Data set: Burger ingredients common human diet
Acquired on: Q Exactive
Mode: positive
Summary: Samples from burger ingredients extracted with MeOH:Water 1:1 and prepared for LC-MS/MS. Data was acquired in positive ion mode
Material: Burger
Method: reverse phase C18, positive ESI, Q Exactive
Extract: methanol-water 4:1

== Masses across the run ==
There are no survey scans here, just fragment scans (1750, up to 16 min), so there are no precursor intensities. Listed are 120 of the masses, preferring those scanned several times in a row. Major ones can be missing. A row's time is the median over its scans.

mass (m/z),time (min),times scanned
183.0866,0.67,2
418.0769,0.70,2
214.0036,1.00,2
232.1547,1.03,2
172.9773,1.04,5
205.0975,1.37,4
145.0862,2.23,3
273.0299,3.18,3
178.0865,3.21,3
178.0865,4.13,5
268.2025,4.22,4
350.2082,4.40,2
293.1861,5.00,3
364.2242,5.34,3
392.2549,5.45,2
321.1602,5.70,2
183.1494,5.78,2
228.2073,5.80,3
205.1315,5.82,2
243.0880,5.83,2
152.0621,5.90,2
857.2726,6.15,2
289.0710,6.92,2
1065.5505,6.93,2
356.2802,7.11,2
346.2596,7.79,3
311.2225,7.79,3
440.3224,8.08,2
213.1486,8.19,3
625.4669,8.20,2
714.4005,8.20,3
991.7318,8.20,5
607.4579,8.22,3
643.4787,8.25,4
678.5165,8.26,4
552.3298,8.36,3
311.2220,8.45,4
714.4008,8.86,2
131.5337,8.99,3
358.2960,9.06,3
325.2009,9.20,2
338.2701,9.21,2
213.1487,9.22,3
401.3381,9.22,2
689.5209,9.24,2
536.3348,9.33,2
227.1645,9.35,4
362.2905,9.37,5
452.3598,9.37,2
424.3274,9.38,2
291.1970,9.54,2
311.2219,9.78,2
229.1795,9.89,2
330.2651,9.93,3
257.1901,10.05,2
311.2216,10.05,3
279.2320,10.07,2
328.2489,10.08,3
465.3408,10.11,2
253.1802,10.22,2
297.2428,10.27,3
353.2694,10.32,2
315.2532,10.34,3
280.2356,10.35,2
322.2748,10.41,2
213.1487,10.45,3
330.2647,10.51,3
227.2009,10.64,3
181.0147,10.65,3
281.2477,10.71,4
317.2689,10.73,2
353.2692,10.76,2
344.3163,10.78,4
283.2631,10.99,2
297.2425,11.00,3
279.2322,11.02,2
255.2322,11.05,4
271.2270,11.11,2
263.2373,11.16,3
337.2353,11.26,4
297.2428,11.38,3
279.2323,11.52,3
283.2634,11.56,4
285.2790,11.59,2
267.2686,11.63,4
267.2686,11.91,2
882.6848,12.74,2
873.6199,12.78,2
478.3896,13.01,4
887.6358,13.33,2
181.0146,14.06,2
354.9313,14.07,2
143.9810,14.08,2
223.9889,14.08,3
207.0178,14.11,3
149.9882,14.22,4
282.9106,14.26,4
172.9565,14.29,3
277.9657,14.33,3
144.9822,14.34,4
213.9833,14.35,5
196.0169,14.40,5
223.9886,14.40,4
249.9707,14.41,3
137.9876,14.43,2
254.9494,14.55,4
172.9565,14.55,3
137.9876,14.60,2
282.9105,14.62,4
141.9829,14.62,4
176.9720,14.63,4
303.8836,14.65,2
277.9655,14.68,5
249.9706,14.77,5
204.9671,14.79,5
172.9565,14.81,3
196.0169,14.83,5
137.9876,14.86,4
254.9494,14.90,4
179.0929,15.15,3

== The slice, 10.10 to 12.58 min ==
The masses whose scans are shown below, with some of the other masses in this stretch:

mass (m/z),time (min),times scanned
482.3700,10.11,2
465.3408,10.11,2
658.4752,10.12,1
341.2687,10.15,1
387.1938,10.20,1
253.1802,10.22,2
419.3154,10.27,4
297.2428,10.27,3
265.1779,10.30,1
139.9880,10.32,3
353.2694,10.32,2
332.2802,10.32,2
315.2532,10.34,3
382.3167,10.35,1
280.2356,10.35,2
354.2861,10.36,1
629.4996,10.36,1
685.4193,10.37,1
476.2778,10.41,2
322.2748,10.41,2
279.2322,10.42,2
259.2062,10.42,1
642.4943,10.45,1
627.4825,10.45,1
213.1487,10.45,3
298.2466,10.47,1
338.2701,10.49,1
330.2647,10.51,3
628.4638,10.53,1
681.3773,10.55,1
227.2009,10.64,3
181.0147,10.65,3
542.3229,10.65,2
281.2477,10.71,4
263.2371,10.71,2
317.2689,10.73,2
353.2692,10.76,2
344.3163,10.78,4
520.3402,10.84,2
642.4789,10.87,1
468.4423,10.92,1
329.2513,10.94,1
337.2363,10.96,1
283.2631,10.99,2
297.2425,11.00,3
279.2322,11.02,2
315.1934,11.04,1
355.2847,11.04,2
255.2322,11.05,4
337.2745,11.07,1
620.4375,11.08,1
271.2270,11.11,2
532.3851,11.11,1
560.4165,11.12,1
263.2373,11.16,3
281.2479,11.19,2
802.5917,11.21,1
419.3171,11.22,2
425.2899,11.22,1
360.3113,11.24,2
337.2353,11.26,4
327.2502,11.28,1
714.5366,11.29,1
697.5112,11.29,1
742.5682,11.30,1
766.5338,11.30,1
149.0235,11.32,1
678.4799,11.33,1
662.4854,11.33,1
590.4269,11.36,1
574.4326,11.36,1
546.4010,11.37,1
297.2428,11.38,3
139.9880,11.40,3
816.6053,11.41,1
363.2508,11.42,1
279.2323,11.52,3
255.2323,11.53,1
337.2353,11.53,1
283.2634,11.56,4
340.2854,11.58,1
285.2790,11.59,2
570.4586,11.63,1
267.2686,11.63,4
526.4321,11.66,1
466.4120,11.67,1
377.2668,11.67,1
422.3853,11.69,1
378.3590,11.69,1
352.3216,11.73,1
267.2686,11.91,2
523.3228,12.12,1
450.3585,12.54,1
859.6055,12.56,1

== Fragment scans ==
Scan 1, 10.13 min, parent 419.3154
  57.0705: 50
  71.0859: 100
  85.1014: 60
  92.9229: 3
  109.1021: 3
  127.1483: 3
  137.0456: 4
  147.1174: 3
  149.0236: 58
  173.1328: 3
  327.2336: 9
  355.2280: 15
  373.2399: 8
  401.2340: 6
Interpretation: Tentative formulas, best first: C26H43O4+, score 0.80. If right, neutral C26H42O4, [M+H]+. Under C26H43O4+: peaks explained: 149.0236 C8H5O3+, 85.1014 C6H13+, 71.0859 C5H11+, 57.0705 C4H9+. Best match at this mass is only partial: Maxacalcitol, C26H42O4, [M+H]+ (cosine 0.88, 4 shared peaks).

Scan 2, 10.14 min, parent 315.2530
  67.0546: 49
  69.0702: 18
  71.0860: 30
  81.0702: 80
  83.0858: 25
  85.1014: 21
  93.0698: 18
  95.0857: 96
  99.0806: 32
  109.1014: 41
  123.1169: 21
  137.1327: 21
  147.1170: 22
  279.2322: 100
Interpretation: Ion C18H35O4+, likely [M+H]+ of C18H34O4; structure open. Estimated probability 0.93. Class: Fatty Acyls.
Peaks: m/z 67.0546 C5H7+ | m/z 69.0702 C5H9+ | m/z 71.0860 C5H11+ | m/z 81.0702 C6H9+ | m/z 83.0858 C6H11+ | m/z 85.1014 C6H13+ | m/z 93.0698 C7H9+ | m/z 95.0857 C7H11+ | m/z 99.0806 C6H11O+ | m/z 109.1014 C8H13+ | m/z 123.1169 C9H15+ | m/z 137.1327 C10H17+ | m/z 147.1170 C11H15+ | m/z 279.2322 C18H31O2+ (2 H2O lost)

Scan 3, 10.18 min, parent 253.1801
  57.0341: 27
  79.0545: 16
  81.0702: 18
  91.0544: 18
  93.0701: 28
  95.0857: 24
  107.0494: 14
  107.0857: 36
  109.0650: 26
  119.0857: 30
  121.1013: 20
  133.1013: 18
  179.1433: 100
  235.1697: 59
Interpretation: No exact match. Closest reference: FA 18:3;O ([M+H]+ 295.2268), shifted by -42.0470 (-C3H6). Ion C15H25O3+, neutral C15H24O3. Reads as C3H6 fewer (shorter chain). The formula is firmer than the structure.
Peaks: m/z 57.0341 C3H5O+ | m/z 79.0545 C6H7+ | m/z 81.0702 C6H9+ | m/z 91.0544 C7H7+ | m/z 93.0701 C7H9+ | m/z 95.0857 C7H11+ | m/z 107.0494 C7H7O+ | m/z 107.0857 C8H11+ | m/z 109.0650 C7H9O+ | m/z 119.0857 C9H11+ | m/z 121.1013 C9H13+ | m/z 133.1013 C10H13+ | m/z 179.1433 C12H19O+ (C3H6O2 lost) | m/z 235.1697 C15H23O2+ (H2O lost)

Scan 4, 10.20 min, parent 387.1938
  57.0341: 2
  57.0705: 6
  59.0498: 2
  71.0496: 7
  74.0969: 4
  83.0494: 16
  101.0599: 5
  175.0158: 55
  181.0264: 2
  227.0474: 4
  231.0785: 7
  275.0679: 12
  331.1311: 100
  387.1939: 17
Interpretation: Precursor loses C4H8 to 331.1311. Low-mass fragments fit 83.0494 C5H7O+, 71.0496 C4H7O+, 57.0705 C4H9+. Tentative formulas, best first: C19H32O6P+, score 0.39. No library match.

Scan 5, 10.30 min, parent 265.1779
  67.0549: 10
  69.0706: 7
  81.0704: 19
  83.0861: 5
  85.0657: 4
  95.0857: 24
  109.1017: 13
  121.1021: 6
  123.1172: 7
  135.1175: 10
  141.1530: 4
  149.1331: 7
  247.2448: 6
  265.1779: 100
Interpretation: Tentative composition C14H26NaO3+. Estimated probability 0.59.
Peaks: m/z 67.0549 C5H7+ | m/z 69.0706 C5H9+ | m/z 81.0704 C6H9+ | m/z 83.0861 C6H11+ | m/z 85.0657 C5H9O+ | m/z 95.0857 C7H11+ | m/z 109.1017 C8H13+ | m/z 121.1021 C9H13+ | m/z 123.1172 C9H15+ | m/z 135.1175 C10H15+ | m/z 149.1331 C11H17+ | m/z 265.1779 C14H26NaO3+ (precursor)

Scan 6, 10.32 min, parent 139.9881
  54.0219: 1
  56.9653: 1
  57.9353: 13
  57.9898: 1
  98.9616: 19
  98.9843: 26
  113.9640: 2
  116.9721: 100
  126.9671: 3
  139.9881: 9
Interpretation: Reads as inorganic or metal-containing ion. Estimated probability 0.80.

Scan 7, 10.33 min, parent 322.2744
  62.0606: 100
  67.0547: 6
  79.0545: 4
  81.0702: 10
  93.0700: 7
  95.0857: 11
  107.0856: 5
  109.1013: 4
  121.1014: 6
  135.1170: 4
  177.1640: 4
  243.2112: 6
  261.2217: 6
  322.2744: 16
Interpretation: Tentatively the lipid NAE 18:3 (C20H35NO2, [M+H]+). Estimated probability 0.98.
Peaks: m/z 62.0606 C2H8NO+ | m/z 67.0547 C5H7+ | m/z 81.0702 C6H9+ | m/z 93.0700 C7H9+ | m/z 95.0857 C7H11+ | m/z 107.0856 C8H11+ | m/z 109.1013 C8H13+ | m/z 121.1014 C9H13+ | m/z 135.1170 C10H15+ | m/z 243.2112 C18H27+ | m/z 261.2217 C18H29O+ (C2H7NO lost) | m/z 322.2744 C20H36NO2+ (precursor)

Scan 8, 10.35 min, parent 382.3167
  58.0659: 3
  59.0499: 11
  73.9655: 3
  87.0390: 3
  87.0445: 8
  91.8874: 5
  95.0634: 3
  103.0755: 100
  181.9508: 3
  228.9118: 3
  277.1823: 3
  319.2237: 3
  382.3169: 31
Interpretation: Tentative composition C19H44NO6+. Estimated probability 0.59.
Structure candidates for C19H40O6 [M+NH4]+, most likely first: CCCCCCCCOCCOCCOCCOCCOCCOC (0.40) | something else (0.60)
Peaks: m/z 59.0499 C3H7O+ | m/z 87.0445 C4H7O2+ | m/z 103.0755 C5H11O2+ | m/z 382.3169 C19H44NO6+ (precursor)

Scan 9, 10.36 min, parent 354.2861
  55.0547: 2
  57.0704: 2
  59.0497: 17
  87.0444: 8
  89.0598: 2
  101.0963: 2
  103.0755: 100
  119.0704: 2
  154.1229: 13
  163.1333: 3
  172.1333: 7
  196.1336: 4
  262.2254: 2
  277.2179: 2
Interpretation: Ion C17H40NO6+, likely [M+NH4]+ of C17H36O6; structure open. Estimated probability 0.84. Class: Organooxygen compounds. This scan alone may not settle the call.
Structure candidates for C17H36O6 [M+NH4]+, most likely first: CCCCOCCOCCOCOCCOCCOCCCC (0.34) | something else (0.66)
Peaks: m/z 59.0497 C3H7O+ | m/z 87.0444 C4H7O2+ | m/z 103.0755 C5H11O2+ | m/z 154.1229 C9H16NO+ | m/z 172.1333 C9H18NO2+

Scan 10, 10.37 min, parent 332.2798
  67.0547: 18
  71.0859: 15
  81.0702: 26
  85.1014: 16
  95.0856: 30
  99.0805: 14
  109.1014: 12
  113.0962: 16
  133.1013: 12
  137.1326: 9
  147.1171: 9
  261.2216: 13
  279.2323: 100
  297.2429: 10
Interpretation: This mass peaks at the same time as that of scan 2, and together they fit one molecule, C18H34O4, as [M+H]+ there and [M+NH4]+ here. The ion is then C18H38NO4+.
Peaks: m/z 67.0547 C5H7+ | m/z 71.0859 C5H11+ | m/z 81.0702 C6H9+ | m/z 85.1014 C6H13+ | m/z 95.0856 C7H11+ | m/z 99.0805 C6H11O+ | m/z 109.1014 C8H13+ | m/z 113.0962 C7H13O+ | m/z 133.1013 C10H13+ | m/z 137.1326 C10H17+ | m/z 147.1171 C11H15+ | m/z 261.2216 C18H29O+ | m/z 279.2323 C18H31O2+ (2 H2O + NH3 lost) | m/z 297.2429 C18H33O3+ (H2O + NH3 lost)

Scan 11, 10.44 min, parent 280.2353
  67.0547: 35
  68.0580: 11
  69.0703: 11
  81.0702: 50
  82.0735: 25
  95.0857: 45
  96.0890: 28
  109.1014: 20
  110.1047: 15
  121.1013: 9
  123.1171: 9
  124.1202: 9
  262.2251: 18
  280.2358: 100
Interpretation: Composition C18H31O2+; not identified further. Estimated probability 0.98. Class: Fatty Acyls. What was isolated is the M+1 isotope of that ion.

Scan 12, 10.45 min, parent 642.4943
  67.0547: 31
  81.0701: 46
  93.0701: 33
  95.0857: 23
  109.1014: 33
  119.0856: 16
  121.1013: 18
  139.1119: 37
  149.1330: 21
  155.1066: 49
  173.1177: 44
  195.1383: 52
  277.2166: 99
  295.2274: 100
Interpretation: Tentative formulas, best first: C36H68NO8+, score 0.87. Under C36H68NO8+: assigned ions: 295.2274 C18H31O3+, 277.2166 C18H29O2+, 195.1383 C12H19O2+, 173.1177 C9H17O3+, 155.1066 C9H15O2+, 149.1330 C11H17+, 139.1119 C9H15O+, 121.1013 C9H13+, 119.0856 C9H11+, 109.1014 C8H13+, 95.0857 C7H11+, 93.0701 C7H9+, 81.0701 C6H9+, 67.0547 C5H7+. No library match.

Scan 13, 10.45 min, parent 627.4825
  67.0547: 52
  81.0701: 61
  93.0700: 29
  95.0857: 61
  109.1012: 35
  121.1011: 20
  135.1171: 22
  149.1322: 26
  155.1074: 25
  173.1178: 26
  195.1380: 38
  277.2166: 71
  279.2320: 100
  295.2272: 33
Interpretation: Tentative formulas, best first: C36H67O8+, score 0.50. If right, neutral C36H66O8, [M+H]+. Under C36H67O8+: peaks explained: 295.2272 C18H31O3+, 279.2320 C18H31O2+, 277.2166 C18H29O2+, 195.1380 C12H19O2+, 173.1178 C9H17O3+, 155.1074 C9H15O2+, 149.1322 C11H17+, 135.1171 C10H15+, 121.1011 C9H13+, 109.1012 C8H13+, 95.0857 C7H11+, 93.0700 C7H9+, 81.0701 C6H9+, 67.0547 C5H7+. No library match.

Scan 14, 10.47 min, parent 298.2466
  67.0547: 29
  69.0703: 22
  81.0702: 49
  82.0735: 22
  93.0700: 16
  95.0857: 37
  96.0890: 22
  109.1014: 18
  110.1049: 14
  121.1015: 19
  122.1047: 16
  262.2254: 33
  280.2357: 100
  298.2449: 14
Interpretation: Composition C18H33O3+; not identified further. What was isolated is the M+1 isotope of that ion.

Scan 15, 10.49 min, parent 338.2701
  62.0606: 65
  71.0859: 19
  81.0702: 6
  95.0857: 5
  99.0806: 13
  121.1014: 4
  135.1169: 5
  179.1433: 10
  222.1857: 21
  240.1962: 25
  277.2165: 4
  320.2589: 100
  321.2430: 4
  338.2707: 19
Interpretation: Likely the lipid NAE 18:3;O (C20H35NO3, [M+H]+). Estimated probability 0.82.
Peaks: m/z 62.0606 C2H8NO+ | m/z 71.0859 C5H11+ | m/z 81.0702 C6H9+ | m/z 95.0857 C7H11+ | m/z 99.0806 C6H11O+ | m/z 121.1014 C9H13+ | m/z 135.1169 C10H15+ | m/z 179.1433 C12H19O+ | m/z 222.1857 C14H24NO+ | m/z 240.1962 C14H26NO2+ (C6H10O lost) | m/z 277.2165 C18H29O2+ (C2H7NO lost) | m/z 320.2589 C20H34NO2+ (H2O lost) | m/z 321.2430 C20H33O3+ (NH3 lost) | m/z 338.2707 C20H36NO3+ (precursor)

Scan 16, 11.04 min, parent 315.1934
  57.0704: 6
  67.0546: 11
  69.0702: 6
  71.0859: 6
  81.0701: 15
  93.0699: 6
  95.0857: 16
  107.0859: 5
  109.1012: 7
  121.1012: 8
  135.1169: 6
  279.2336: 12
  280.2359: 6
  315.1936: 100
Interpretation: Composition C18H28NaO3+; not identified further. This ion alone may not settle the call. Estimated probability 0.96.
Peaks: m/z 57.0704 C4H9+ | m/z 67.0546 C5H7+ | m/z 69.0702 C5H9+ | m/z 71.0859 C5H11+ | m/z 81.0701 C6H9+ | m/z 93.0699 C7H9+ | m/z 95.0857 C7H11+ | m/z 107.0859 C8H11+ | m/z 109.1012 C8H13+ | m/z 121.1012 C9H13+ | m/z 135.1169 C10H15+ | m/z 315.1936 C18H28NaO3+ (precursor)

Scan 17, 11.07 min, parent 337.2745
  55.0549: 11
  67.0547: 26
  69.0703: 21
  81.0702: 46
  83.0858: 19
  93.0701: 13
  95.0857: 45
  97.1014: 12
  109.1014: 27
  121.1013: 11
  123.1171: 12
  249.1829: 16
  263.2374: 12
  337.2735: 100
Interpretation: Composition C21H37O3+; not identified further. Estimated probability 1.00.
Peaks: m/z 55.0549 C4H7+ | m/z 67.0547 C5H7+ | m/z 69.0703 C5H9+ | m/z 81.0702 C6H9+ | m/z 83.0858 C6H11+ | m/z 93.0701 C7H9+ | m/z 95.0857 C7H11+ | m/z 97.1014 C7H13+ | m/z 109.1014 C8H13+ | m/z 121.1013 C9H13+ | m/z 123.1171 C9H15+ | m/z 263.2374 C18H31O+ (C3H6O2 lost) | m/z 337.2735 C21H37O3+ (precursor)

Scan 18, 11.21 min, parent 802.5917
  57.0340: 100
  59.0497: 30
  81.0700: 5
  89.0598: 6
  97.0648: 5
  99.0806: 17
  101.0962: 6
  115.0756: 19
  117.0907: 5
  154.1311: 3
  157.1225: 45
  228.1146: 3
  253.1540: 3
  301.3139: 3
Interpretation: Tentative composition C40H84NO14+. Estimated probability 0.67.
Peaks: m/z 57.0340 C3H5O+ | m/z 59.0497 C3H7O+ | m/z 81.0700 C6H9+ | m/z 89.0598 C4H9O2+ | m/z 97.0648 C6H9O+ | m/z 99.0806 C6H11O+ | m/z 101.0962 C6H13O+ | m/z 115.0756 C6H11O2+ | m/z 117.0907 C6H13O2+ | m/z 157.1225 C9H17O2+

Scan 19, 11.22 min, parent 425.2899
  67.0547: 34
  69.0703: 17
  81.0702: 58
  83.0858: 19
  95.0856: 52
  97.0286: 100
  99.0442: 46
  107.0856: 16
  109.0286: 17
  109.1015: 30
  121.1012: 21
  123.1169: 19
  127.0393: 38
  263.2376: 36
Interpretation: Composition C24H41O6+; not identified further. Estimated probability 1.00.
Peaks: m/z 67.0547 C5H7+ | m/z 69.0703 C5H9+ | m/z 81.0702 C6H9+ | m/z 83.0858 C6H11+ | m/z 95.0856 C7H11+ | m/z 97.0286 C5H5O2+ | m/z 99.0442 C5H7O2+ | m/z 107.0856 C8H11+ | m/z 109.0286 C6H5O2+ | m/z 109.1015 C8H13+ | m/z 121.1012 C9H13+ | m/z 123.1169 C9H15+ | m/z 127.0393 C6H7O3+ | m/z 263.2376 C18H31O+

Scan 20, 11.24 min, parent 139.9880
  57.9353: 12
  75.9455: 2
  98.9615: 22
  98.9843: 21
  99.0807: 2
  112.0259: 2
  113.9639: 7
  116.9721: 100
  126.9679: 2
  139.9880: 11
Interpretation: Reads as inorganic or metal-containing ion. Estimated probability 0.80.

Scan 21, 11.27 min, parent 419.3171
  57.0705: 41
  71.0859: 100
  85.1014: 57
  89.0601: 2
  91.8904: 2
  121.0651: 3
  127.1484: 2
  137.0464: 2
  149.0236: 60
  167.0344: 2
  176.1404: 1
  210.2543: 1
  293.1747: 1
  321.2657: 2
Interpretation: Low-mass fragments fit 85.1014 C6H13+, 71.0859 C5H11+, 57.0705 C4H9+. Tentative formulas, best first: C26H43O4+, score 0.45. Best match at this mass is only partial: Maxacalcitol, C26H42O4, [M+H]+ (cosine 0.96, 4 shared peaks). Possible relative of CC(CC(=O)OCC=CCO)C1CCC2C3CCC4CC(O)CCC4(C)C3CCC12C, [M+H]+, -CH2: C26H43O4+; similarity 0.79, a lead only.

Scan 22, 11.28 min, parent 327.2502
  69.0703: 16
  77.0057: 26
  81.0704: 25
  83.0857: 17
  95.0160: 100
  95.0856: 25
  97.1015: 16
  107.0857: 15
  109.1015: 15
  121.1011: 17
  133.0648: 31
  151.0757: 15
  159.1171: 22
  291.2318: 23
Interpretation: Low-mass fragments fit 121.1011 C9H13+, 109.1015 C8H13+, 107.0857 C8H11+, 97.1015 C7H13+, 95.0856 C7H11+, 83.0857 C6H11+, 81.0704 C6H9+, 69.0703 C5H9+. No confident formula. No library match.

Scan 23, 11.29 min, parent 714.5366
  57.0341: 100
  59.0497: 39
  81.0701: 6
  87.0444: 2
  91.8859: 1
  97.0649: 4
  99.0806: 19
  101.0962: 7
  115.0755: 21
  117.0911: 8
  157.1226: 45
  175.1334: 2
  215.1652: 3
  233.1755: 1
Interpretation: Tentative composition C36H76NO12+. Estimated probability 0.57.
Structure candidates for C36H72O12 [M+NH4]+, most likely first: C=CCOCC(C)OCC(C)OCC(C)OCC(C)OCC(C)OCC(C)OCC(C)OCC(C)OCC(C)OCC(C)OCC(C)O (in silico) (0.14) | something else (0.86)
Peaks: m/z 57.0341 C3H5O+ | m/z 59.0497 C3H7O+ | m/z 81.0701 C6H9+ | m/z 99.0806 C6H11O+ | m/z 101.0962 C6H13O+ | m/z 115.0755 C6H11O2+ | m/z 117.0911 C6H13O2+ | m/z 157.1226 C9H17O2+

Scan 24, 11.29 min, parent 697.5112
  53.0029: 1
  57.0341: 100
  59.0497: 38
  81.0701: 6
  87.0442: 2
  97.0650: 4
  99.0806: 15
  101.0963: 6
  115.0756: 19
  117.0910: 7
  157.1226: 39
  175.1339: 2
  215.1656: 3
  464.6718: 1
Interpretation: Tentative composition C36H73O12+. Estimated probability 0.73.
Structure candidates, most likely first: PPG (12), CC(O)COC(C)COC(C)COC(C)COC(C)COC(C)COC(C)COC(C)COC(C)COC(C)COC(C)COC(C)CO as [M+H-H2O]+ (0.11) | C=CCOCC(C)OCC(C)OCC(C)OCC(C)OCC(C)OCC(C)OCC(C)OCC(C)OCC(C)OCC(C)OCC(C)O as [M+H]+ (in silico) (0.06) | C=CCOC(C)COC(C)COC(C)COC(C)COC(C)COC(C)COC(C)COC(C)COC(C)COC(C)COC(C)CO as [M+H]+ (in silico) (0.05) | C=CCOCC(C)OCC(C)OCC(C)OCC(C)OCC(C)O as [2M+H]+ (0.05) | something else (0.73)
Peaks: m/z 57.0341 C3H5O+ | m/z 59.0497 C3H7O+ | m/z 81.0701 C6H9+ | m/z 99.0806 C6H11O+ | m/z 101.0963 C6H13O+ | m/z 115.0756 C6H11O2+ | m/z 117.0910 C6H13O2+ | m/z 157.1226 C9H17O2+

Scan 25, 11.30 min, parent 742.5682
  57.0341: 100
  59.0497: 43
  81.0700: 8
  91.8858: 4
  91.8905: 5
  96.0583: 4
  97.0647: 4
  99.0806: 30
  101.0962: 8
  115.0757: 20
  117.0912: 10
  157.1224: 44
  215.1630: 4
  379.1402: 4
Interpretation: Tentative composition C38H80NO12+. Estimated probability 0.68.
Structure candidates for C38H76O12 [M+NH4]+, most likely first: C=CCOC(C)COC(C)COC(C)COC(C)COC(C)COC(C)COC(C)COC(C)COC(C)COC(C)COC(C)COCC (in silico) (0.14) | something else (0.86)
Peaks: m/z 57.0341 C3H5O+ | m/z 59.0497 C3H7O+ | m/z 81.0700 C6H9+ | m/z 99.0806 C6H11O+ | m/z 101.0962 C6H13O+ | m/z 115.0757 C6H11O2+ | m/z 117.0912 C6H13O2+ | m/z 157.1224 C9H17O2+

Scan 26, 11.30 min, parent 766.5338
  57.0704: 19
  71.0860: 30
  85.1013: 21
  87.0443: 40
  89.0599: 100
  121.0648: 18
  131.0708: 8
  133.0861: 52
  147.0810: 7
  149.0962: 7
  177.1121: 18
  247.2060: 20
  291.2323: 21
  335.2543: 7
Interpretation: [M+NH4]+ of C39H72O13; a weak lead is CCCCCCCCCc1ccc(OCCOCCOCCOCCOCCOCCOCCOCCOCCOCCOCCOCCO)cc1 or something close to it. Estimated probability 0.53. Class: Phenol ethers.
Structure candidates for C39H72O13 [M+NH4]+, most likely first: CCCCCCCCCc1ccc(OCCOCCOCCOCCOCCOCCOCCOCCOCCOCCOCCOCCO)cc1 (0.34) | CCCCCCC(C)(C)c1ccc(OCCOCCOCCOCCOCCOCCOCCOCCOCCOCCOCCOCCO)cc1 (0.10) | CCC(C)CCC(CC)c1ccc(OCCOCCOCCOCCOCCOCCOCCOCCOCCOCCOCCOCCO)cc1 (0.06) | CCCCC(CCCC)c1ccc(OCCOCCOCCOCCOCCOCCOCCOCCOCCOCCOCCOCCO)cc1 (0.03) | something else (0.47)
Peaks: m/z 57.0704 C4H9+ | m/z 71.0860 C5H11+ | m/z 85.1013 C6H13+ | m/z 87.0443 C4H7O2+ | m/z 89.0599 C4H9O2+ | m/z 121.0648 C8H9O+ | m/z 131.0708 C6H11O3+ | m/z 133.0861 C6H13O3+ | m/z 147.0810 C10H11O+ | m/z 149.0962 C10H13O+ | m/z 177.1121 C8H17O4+ | m/z 247.2060 C17H27O+ | m/z 291.2323 C19H31O2+

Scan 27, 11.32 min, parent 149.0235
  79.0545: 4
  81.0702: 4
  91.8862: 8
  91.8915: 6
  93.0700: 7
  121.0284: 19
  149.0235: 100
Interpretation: Composition C8H5O3+; not identified further.

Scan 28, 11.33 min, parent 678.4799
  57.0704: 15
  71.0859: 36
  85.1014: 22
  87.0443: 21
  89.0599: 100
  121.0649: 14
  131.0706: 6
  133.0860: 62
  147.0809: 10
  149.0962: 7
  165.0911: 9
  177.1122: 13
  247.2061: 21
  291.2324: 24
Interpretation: [M+NH4]+ of C35H64O11; a weak lead is CCCCCCCCCc1ccc(OCCOCCOCCOCCOCCOCCOCCOCCOCCOCCO)cc1 or something close to it. Estimated probability 0.52.
Structure candidates for C35H64O11 [M+NH4]+, most likely first: CCCCCCCCCc1ccc(OCCOCCOCCOCCOCCOCCOCCOCCOCCOCCO)cc1 (0.17) | CCCCCCC(C)(C)c1ccc(OCCOCCOCCOCCOCCOCCOCCOCCOCCOCCO)cc1 (0.14) | CC(C)CC(C)CC(C)c1ccc(OCCOCCOCCOCCOCCOCCOCCOCCOCCOCCO)cc1 (0.06) | something else (0.63)
Peaks: m/z 57.0704 C4H9+ | m/z 71.0859 C5H11+ | m/z 85.1014 C6H13+ | m/z 87.0443 C4H7O2+ | m/z 89.0599 C4H9O2+ | m/z 121.0649 C8H9O+ | m/z 131.0706 C6H11O3+ | m/z 133.0860 C6H13O3+ | m/z 147.0809 C10H11O+ | m/z 149.0962 C10H13O+ | m/z 165.0911 C10H13O2+ | m/z 177.1122 C8H17O4+ | m/z 247.2061 C17H27O+ | m/z 291.2324 C19H31O2+

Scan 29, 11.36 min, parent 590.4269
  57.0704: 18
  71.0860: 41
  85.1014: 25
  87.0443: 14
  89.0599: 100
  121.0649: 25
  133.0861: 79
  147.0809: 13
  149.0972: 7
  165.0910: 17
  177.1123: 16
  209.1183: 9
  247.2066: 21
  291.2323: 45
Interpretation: [M+NH4]+ of C31H56O9; a weak lead is CCCCCCCCCc1ccc(OCCOCCOCCOCCOCCOCCOCCOCCO)cc1 or something close to it. Estimated probability 0.52. Class: Phenol ethers.
Structure candidates for C31H56O9 [M+NH4]+, most likely first: CCCCCCCCCc1ccc(OCCOCCOCCOCCOCCOCCOCCOCCO)cc1 (0.30) | CCCCCCC(C)(C)c1ccc(OCCOCCOCCOCCOCCOCCOCCOCCO)cc1 (0.20) | something else (0.50)
Peaks: m/z 57.0704 C4H9+ | m/z 71.0860 C5H11+ | m/z 85.1014 C6H13+ | m/z 87.0443 C4H7O2+ | m/z 121.0649 C8H9O+ | m/z 147.0809 C10H11O+ | m/z 149.0972 C10H13O+ | m/z 165.0910 C10H13O2+ | m/z 209.1183 C12H17O3+ | m/z 247.2066 C17H27O+ | m/z 291.2323 C19H31O2+

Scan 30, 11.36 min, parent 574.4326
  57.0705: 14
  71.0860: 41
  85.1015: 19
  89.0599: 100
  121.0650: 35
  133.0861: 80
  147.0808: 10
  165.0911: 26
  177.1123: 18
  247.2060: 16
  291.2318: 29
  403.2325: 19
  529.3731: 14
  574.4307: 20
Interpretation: [M+NH4]+ of C31H56O8; a weak lead is CCCCCCCCCc1ccc(OCCOCCOCCOCCOCCOCCOCCOCC)cc1 or something close to it. Estimated probability 0.51.
Peaks: m/z 57.0705 C4H9+ | m/z 71.0860 C5H11+ | m/z 85.1015 C6H13+ | m/z 121.0650 C8H9O+ | m/z 147.0808 C10H11O+ | m/z 165.0911 C10H13O2+ | m/z 247.2060 C17H27O+ | m/z 291.2318 C19H31O2+ | m/z 403.2325 C20H35O8+ | m/z 529.3731 C29H53O8+ (C2H7N lost) | m/z 574.4307 C31H60NO8+ (precursor)

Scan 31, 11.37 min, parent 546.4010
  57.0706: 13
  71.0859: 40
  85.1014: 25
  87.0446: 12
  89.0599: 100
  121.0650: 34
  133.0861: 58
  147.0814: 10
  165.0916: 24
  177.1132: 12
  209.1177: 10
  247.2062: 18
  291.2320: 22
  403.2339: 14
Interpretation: [M+NH4]+ of C29H52O8; a weak lead is CCCCCCCCCc1ccc(OCCOCCOCCOCCOCCOCCOCCO)cc1 or something close to it. Estimated probability 0.52. Class: Benzene and substituted derivatives.
Structure candidates for C29H52O8 [M+NH4]+, most likely first: CCCCCCCCCc1ccc(OCCOCCOCCOCCOCCOCCOCCO)cc1 (0.22) | CCCCCCC(C)(C)c1ccc(OCCOCCOCCOCCOCCOCCOCCO)cc1 (0.18) | something else (0.60)
Peaks: m/z 57.0706 C4H9+ | m/z 71.0859 C5H11+ | m/z 85.1014 C6H13+ | m/z 87.0446 C4H7O2+ | m/z 121.0650 C8H9O+ | m/z 147.0814 C10H11O+ | m/z 165.0916 C10H13O2+ | m/z 209.1177 C12H17O3+ | m/z 247.2062 C17H27O+ | m/z 291.2320 C19H31O2+ | m/z 403.2339 C20H35O8+

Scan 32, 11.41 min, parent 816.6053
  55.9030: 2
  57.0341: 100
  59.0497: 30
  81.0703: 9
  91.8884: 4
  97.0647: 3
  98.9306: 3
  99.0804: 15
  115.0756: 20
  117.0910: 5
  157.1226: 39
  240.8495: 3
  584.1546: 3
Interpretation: Tentative composition C41H86NO14+. Estimated probability 0.66.
Peaks: m/z 57.0341 C3H5O+ | m/z 59.0497 C3H7O+ | m/z 81.0703 C6H9+ | m/z 99.0804 C6H11O+ | m/z 115.0756 C6H11O2+ | m/z 117.0910 C6H13O2+ | m/z 157.1226 C9H17O2+

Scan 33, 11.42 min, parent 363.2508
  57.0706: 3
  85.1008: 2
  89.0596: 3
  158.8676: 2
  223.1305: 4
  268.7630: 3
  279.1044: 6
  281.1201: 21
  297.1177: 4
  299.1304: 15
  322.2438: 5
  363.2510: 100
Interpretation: Tentative composition C20H36NaO4+. This scan alone may not settle the call.

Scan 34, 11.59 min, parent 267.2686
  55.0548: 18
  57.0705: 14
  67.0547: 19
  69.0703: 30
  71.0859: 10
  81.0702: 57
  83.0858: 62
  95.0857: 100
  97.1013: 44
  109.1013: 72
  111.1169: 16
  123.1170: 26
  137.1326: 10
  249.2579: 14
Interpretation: Composition C18H35O+; not identified further. Estimated probability 1.00. Class: Fatty Acyls.
Peaks: m/z 55.0548 C4H7+ | m/z 57.0705 C4H9+ | m/z 67.0547 C5H7+ | m/z 69.0703 C5H9+ | m/z 71.0859 C5H11+ | m/z 81.0702 C6H9+ | m/z 83.0858 C6H11+ | m/z 95.0857 C7H11+ | m/z 97.1013 C7H13+ | m/z 109.1013 C8H13+ | m/z 111.1169 C8H15+ | m/z 123.1170 C9H15+ | m/z 137.1326 C10H17+ | m/z 249.2579 C18H33+ (H2O lost)

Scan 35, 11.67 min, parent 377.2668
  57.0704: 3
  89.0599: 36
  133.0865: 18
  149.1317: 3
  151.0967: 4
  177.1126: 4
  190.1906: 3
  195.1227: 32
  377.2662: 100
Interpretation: Composition C21H38NaO4+; not identified further. This ion alone may not settle the call. Estimated probability 0.97.
Peaks: m/z 57.0704 C4H9+ | m/z 151.0967 C6H15O4+ | m/z 377.2662 C21H38NaO4+ (precursor)

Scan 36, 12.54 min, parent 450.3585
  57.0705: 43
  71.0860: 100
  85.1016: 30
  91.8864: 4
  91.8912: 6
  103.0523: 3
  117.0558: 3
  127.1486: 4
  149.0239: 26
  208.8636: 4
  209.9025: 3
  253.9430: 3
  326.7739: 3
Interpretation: Composition C27H48NO4+; not identified further. Estimated probability 0.99. Class: Benzene and substituted derivatives.
Peaks: m/z 57.0705 C4H9+ | m/z 71.0860 C5H11+ | m/z 85.1016 C6H13+ | m/z 149.0239 C8H5O3+

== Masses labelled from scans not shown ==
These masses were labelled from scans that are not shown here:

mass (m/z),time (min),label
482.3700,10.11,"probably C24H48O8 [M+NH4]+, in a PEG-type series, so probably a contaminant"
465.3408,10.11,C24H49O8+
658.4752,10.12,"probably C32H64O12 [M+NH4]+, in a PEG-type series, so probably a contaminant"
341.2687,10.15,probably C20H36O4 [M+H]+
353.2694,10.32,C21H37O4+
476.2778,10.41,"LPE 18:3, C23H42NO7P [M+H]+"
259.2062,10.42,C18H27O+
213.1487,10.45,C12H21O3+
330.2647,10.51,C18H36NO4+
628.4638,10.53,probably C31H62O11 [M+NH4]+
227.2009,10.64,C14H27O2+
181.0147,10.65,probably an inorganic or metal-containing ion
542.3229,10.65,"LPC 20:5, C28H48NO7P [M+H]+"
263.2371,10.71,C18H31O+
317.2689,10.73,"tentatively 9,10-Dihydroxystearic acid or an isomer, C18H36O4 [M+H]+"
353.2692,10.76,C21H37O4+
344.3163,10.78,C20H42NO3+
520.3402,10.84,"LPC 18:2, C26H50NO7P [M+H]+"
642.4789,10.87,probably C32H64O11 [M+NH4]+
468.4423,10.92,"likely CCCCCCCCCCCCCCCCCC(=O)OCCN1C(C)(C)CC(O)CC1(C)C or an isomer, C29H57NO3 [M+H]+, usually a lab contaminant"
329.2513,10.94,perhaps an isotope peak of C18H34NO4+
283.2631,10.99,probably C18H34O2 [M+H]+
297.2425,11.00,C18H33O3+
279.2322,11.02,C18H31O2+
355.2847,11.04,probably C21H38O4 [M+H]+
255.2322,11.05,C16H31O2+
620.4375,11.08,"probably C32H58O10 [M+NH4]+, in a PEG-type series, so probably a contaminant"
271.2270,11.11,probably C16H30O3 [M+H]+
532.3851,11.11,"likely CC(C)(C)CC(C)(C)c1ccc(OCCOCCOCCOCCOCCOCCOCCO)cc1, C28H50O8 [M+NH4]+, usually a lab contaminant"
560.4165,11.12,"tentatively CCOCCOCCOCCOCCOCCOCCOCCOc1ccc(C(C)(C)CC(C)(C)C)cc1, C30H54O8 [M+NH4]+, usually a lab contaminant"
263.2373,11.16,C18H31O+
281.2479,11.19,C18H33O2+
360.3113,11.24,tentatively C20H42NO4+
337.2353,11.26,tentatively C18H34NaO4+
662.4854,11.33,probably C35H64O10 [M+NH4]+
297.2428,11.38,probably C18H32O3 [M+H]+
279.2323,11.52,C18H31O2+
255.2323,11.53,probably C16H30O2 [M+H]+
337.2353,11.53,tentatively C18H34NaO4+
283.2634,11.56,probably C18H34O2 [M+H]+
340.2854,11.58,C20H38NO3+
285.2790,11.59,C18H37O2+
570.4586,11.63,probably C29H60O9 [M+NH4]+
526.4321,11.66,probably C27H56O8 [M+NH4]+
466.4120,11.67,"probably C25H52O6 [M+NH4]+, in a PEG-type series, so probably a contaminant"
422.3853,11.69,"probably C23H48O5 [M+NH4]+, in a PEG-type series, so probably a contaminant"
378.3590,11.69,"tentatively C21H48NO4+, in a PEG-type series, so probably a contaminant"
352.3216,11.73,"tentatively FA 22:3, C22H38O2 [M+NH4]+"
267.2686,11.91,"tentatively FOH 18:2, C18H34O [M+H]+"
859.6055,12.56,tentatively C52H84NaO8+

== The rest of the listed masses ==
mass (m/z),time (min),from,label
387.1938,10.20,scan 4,unlabelled
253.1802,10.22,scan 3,probably C15H24O3 [M+H]+
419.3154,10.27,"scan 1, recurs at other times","unlabelled (perhaps background, or a peak's tail)"
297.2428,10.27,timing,probably [M+H-H2O]+ of the molecule that gives 315.2532 (C18H34O4)
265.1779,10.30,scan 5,tentatively C14H26NaO3+
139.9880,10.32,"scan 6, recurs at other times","probably an inorganic or metal-containing ion (perhaps background, or a peak's tail)"
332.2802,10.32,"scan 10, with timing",probably [M+NH4]+ of the molecule that gives 315.2532 (C18H34O4)
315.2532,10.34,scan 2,probably C18H34O4 [M+H]+
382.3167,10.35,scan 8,tentatively C19H44NO6+
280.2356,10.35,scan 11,perhaps an isotope peak of C18H31O2+
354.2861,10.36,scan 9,probably C17H36O6 [M+NH4]+
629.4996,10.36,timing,probably [2M+H]+ of the molecule that gives 315.2532 (C18H34O4)
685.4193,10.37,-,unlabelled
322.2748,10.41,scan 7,"tentatively NAE 18:3, C20H35NO2 [M+H]+"
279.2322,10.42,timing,probably [M+H-2H2O]+ of the molecule that gives 315.2532 (C18H34O4)
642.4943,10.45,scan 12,unlabelled
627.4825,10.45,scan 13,unlabelled
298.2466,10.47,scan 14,perhaps an isotope peak of C18H33O3+
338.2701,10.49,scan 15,"likely NAE 18:3;O, C20H35NO3 [M+H]+"
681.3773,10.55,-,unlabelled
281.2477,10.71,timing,"probably [M+H-2H2O]+ of the molecule that gives 317.2689 (tentatively 9,10-Dihydroxystearic acid or an isomer)"
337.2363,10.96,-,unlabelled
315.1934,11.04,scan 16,probably C18H28NaO3+
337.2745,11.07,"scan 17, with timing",probably [M+H-H2O]+ of the molecule that gives 355.2847 (C21H38O4)
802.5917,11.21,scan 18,tentatively C40H84NO14+
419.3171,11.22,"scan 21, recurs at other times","unlabelled (perhaps background, or a peak's tail)"
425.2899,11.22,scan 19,C24H41O6+
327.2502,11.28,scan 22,unlabelled
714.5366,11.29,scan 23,tentatively C36H76NO12+
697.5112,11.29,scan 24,tentatively C36H73O12+
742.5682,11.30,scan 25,tentatively C38H80NO12+
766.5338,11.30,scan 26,"tentatively CCCCCCCCCc1ccc(OCCOCCOCCOCCOCCOCCOCCOCCOCCOCCOCCOCCO)cc1 or an isomer, C39H72O13 [M+NH4]+, usually a lab contaminant"
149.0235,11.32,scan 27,probably C8H5O3+
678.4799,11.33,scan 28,"tentatively CCCCCCCCCc1ccc(OCCOCCOCCOCCOCCOCCOCCOCCOCCOCCO)cc1 or an isomer, C35H64O11 [M+NH4]+, usually a lab contaminant"
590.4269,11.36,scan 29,"tentatively CCCCCCCCCc1ccc(OCCOCCOCCOCCOCCOCCOCCOCCO)cc1 or an isomer, C31H56O9 [M+NH4]+, usually a lab contaminant"
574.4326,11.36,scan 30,"tentatively CCCCCCCCCc1ccc(OCCOCCOCCOCCOCCOCCOCCOCC)cc1 or an isomer, C31H56O8 [M+NH4]+, usually a lab contaminant"
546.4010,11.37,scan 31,"tentatively CCCCCCCCCc1ccc(OCCOCCOCCOCCOCCOCCOCCO)cc1 or an isomer, C29H52O8 [M+NH4]+, usually a lab contaminant"
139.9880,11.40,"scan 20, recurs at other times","probably an inorganic or metal-containing ion (perhaps background, or a peak's tail)"
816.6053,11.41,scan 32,tentatively C41H86NO14+
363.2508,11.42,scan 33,tentatively C20H36NaO4+
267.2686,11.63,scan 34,C18H35O+
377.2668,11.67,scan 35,probably C21H38NaO4+
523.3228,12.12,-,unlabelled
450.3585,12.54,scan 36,C27H48NO4+

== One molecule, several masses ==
- At 10.34 min, 5 masses probably come from one molecule, C18H34O4: 315.2532 [M+H]+, 332.2802 [M+NH4]+, 297.2428 [M+H-H2O]+, 279.2322 [M+H-2H2O]+ and 629.4996 [2M+H]+.
- At 10.73 min, 2 masses probably come from one molecule, tentatively 9,10-Dihydroxystearic acid or an isomer (C18H36O4): 317.2689 [M+H]+ and 281.2477 [M+H-2H2O]+.
- At 11.04 min, 2 masses probably come from one molecule, C21H38O4: 355.2847 [M+H]+ and 337.2745 [M+H-H2O]+.